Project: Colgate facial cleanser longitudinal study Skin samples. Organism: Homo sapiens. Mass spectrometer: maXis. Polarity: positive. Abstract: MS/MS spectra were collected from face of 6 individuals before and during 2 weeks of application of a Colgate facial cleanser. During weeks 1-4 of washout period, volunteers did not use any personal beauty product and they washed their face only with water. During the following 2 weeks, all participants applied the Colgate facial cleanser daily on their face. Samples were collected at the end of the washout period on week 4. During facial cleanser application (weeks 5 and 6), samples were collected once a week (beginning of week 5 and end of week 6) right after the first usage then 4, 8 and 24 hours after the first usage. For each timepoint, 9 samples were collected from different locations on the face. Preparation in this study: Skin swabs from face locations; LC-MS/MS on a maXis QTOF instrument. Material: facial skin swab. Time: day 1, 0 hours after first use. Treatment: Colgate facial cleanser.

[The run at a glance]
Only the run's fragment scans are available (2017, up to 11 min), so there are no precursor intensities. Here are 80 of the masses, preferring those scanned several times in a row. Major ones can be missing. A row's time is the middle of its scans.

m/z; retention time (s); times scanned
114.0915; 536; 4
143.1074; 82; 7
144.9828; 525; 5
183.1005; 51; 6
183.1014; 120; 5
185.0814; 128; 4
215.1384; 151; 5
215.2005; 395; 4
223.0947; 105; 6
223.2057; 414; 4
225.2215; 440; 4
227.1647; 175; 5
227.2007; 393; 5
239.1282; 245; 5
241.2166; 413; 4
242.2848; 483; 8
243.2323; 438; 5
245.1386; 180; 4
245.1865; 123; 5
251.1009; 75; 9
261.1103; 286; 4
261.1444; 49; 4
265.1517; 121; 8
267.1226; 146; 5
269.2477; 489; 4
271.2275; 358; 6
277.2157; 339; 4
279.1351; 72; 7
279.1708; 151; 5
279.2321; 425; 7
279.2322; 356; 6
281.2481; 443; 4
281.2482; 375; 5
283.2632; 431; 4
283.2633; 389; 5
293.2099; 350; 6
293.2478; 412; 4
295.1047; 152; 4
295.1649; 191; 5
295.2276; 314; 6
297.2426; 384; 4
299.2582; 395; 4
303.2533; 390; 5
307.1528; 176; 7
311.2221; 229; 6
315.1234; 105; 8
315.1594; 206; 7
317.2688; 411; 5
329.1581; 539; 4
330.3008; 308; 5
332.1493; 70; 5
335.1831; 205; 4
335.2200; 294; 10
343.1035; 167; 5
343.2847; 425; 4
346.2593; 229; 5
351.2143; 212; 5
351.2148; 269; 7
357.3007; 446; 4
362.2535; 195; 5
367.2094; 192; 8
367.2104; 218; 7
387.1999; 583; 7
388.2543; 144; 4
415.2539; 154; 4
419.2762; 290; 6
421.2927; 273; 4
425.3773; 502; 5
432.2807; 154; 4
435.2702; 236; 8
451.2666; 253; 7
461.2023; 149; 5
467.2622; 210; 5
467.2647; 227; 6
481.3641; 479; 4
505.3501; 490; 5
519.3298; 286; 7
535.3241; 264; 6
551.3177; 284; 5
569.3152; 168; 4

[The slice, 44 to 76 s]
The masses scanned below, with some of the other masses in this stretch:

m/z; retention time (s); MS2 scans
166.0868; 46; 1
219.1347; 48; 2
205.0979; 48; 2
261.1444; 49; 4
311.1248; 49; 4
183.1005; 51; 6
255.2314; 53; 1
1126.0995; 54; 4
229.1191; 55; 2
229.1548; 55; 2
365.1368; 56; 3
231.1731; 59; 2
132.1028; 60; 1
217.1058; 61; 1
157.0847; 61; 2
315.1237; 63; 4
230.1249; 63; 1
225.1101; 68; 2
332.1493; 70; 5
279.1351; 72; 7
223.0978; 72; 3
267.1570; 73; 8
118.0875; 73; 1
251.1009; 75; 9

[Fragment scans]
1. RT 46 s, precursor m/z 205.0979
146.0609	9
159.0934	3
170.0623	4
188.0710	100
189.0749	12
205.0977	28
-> Ion formula C11H13N2O2+; adduct and structure open. Likely class: Indoles and derivatives.

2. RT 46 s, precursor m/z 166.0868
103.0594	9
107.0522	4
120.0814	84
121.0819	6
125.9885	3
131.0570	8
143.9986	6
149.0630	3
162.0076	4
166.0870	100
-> Mass differences fit CH2O2 to 120.0814. Likely Phenylalanine, NC(Cc1ccccc1)C(=O)O (C9H11NO2, [M+H]+). Likely class: Carboxylic acids and derivatives. This scan alone may not settle the call.
Possible structures for C9H11NO2 [M+H]+ (probability): Phenylalanine, NC(Cc1ccccc1)C(=O)O: 0.87; not listed: 0.13

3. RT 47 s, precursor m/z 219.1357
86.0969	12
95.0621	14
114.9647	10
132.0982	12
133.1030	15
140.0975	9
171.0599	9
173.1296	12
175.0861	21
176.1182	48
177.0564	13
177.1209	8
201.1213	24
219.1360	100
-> Mass differences fit CH2O2 to 173.1296. Low-mass fragments fit 86.0969 C5H12N+. Commonly read as 86.0969 (leucine or isoleucine immonium), though other structures fit.

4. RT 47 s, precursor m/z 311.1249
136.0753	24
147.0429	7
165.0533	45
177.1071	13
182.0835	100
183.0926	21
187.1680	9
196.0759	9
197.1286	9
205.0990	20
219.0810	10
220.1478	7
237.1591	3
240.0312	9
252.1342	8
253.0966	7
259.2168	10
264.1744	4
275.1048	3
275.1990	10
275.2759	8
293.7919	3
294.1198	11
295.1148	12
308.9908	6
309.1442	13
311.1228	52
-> Mass differences fit C5H7NO3 to 182.0835. Tentatively Glutamyltyrosine, NC(CCC(=O)NC(Cc1ccc(O)cc1)C(=O)O)C(=O)O or a related isomer (C14H18N2O6, [M+H]+). Likely class: Carboxylic acids and derivatives.
Possible structures for C14H18N2O6 [M+H]+ (probability): Glutamyltyrosine, NC(CCC(=O)NC(Cc1ccc(O)cc1)C(=O)O)C(=O)O: 0.14; alpha-Glutamyl-Tyrosine, NC(CCC(=O)O)C(=O)NC(Cc1ccc(O)cc1)C(=O)O: 0.08; not listed: 0.78

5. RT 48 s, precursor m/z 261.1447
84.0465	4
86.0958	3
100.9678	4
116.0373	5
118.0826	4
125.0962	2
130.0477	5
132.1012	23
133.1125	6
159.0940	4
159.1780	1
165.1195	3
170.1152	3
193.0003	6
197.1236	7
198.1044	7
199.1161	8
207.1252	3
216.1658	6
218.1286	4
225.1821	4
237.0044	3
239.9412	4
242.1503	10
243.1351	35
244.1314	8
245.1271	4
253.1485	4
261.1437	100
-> Mass differences fit H2O to 243.1351, C5H7NO3 to 132.1012. Tentatively gamma-Glutamylleucine, CC(C)CC(NC(=O)CCC(N)C(=O)O)C(=O)O or a related isomer (C11H20N2O5, [M+H]+).

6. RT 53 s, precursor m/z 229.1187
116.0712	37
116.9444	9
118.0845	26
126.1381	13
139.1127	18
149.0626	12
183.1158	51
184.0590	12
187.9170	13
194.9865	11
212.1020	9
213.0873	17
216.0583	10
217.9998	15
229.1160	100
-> Ion formula C10H17N2O4+; adduct and structure open. This scan alone may not settle the call.

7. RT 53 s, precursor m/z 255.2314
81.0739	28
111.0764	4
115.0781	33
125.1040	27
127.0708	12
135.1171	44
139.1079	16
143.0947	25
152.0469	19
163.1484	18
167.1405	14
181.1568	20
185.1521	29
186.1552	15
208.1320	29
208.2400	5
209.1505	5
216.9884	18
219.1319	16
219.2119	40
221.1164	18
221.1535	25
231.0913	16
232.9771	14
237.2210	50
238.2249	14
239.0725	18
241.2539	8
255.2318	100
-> Mass differences fit H2O to 237.2210, 2 H2O to 219.2119. Fragments: 237.2210 C16H29O+, 135.1171 C10H15+. Ion C16H31O2+, likely [M+H]+ of C16H30O2; structure open. Much of the strong signal is not assigned to this ion.

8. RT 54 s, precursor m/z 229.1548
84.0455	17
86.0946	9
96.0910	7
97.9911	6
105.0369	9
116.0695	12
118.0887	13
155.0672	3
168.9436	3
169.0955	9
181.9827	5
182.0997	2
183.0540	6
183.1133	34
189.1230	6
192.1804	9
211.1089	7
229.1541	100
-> Mass differences fit C2H6O to 183.1133. Ion C11H21N2O3+, likely [M+H]+ of C11H20N2O3; structure open. Likely class: Carboxylic acids and derivatives. This scan alone may not settle the call.
Possible structures for C11H20N2O3 [M+H]+ (probability): H-Ile-Pro-OH, CCC(C)C(N)C(=O)N1CCCC1C(=O)O: 0.17; Leucylproline, CC(C)CC(N)C(=O)N1CCCC1C(=O)O: 0.09; not listed: 0.74

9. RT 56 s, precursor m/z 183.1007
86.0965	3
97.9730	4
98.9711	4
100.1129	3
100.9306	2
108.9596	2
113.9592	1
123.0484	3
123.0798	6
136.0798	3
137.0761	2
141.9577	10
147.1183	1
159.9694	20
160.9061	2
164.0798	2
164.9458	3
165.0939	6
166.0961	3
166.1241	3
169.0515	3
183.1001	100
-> Mass differences fit C2H4O2 to 123.0798.

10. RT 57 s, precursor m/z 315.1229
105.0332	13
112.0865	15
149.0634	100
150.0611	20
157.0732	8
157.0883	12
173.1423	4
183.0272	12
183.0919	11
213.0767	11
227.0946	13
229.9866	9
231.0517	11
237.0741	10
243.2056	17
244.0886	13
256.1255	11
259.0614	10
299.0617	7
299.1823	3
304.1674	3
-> Ion formula C18H19O5+; adduct and structure open. This scan alone may not settle the call. Much of the strong signal is not assigned to this ion.

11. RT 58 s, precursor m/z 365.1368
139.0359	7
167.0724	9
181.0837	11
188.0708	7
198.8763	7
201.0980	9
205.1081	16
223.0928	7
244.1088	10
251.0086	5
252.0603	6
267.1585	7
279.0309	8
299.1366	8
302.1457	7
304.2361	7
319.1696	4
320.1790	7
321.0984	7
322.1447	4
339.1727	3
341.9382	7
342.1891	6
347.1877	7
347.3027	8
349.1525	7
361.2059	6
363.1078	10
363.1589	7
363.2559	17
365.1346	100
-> Tentative composition C20H22NaO5+. Another ion of the same compound would help confirm this.

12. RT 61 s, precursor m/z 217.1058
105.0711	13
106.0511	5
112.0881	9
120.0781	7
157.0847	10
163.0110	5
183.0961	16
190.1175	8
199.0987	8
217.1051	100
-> Mass differences fit C2H4O2 to 157.0847. Tentative composition C6H13N6O3+. This scan alone may not settle the call.

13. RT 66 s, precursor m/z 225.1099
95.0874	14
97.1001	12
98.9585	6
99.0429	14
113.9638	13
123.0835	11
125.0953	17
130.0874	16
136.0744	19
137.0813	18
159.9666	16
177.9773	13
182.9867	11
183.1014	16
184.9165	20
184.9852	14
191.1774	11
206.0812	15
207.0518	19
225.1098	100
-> Tentative composition C10H18NaO4+. This scan alone may not settle the call.

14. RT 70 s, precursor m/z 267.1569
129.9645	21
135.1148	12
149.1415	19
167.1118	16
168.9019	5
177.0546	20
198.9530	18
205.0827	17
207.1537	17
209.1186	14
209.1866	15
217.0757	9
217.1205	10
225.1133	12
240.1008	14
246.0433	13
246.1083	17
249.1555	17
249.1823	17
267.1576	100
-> Mass differences fit C5H8O4 to 135.1148. Tentative composition C15H23O4+. This scan alone may not settle the call. Much of the strong signal is not assigned to this ion.

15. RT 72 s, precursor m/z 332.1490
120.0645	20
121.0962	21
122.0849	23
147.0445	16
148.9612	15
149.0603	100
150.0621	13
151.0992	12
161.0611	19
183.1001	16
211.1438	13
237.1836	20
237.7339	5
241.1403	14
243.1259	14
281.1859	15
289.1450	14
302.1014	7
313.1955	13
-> Mass differences fit HNCO to 289.1450. Ion C18H22NO5+, likely [M+H]+ of C18H21NO5; structure open.

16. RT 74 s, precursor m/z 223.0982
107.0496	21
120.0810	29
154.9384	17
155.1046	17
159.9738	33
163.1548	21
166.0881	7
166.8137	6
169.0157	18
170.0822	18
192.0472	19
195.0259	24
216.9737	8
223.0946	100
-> Low-mass fragments fit 120.0810 C8H10N+. Commonly read as 120.0810 (phenylalanine immonium), though other structures fit.

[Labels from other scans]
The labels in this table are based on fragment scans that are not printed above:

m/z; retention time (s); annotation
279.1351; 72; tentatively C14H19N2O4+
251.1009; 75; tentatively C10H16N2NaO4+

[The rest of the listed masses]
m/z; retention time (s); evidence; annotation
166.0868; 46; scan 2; likely Phenylalanine, C9H11NO2 [M+H]+
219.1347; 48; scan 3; unassigned
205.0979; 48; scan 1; C11H13N2O2+
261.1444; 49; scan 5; tentatively gamma-Glutamylleucine or an isomer, C11H20N2O5 [M+H]+
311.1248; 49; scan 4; tentatively Glutamyltyrosine or an isomer, C14H18N2O6 [M+H]+
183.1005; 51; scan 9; unassigned
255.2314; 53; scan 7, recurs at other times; probably C16H30O2 [M+H]+ (the spectrum may be mixed) (perhaps background, or a peak's tail)
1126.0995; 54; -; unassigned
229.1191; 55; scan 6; probably C10H17N2O4+
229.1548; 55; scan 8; probably C11H20N2O3 [M+H]+
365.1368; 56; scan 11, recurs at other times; tentatively C20H22NaO5+ (perhaps background, or a peak's tail)
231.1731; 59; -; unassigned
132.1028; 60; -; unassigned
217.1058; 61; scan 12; tentatively C6H13N6O3+
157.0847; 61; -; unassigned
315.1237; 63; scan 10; probably C18H19O5+ (the spectrum may be mixed)
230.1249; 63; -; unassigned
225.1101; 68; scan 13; tentatively C10H18NaO4+
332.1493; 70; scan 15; probably C18H21NO5 [M+H]+
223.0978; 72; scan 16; unassigned
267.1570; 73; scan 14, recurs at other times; tentatively C15H23O4+ (the spectrum may be mixed) (perhaps background, or a peak's tail)
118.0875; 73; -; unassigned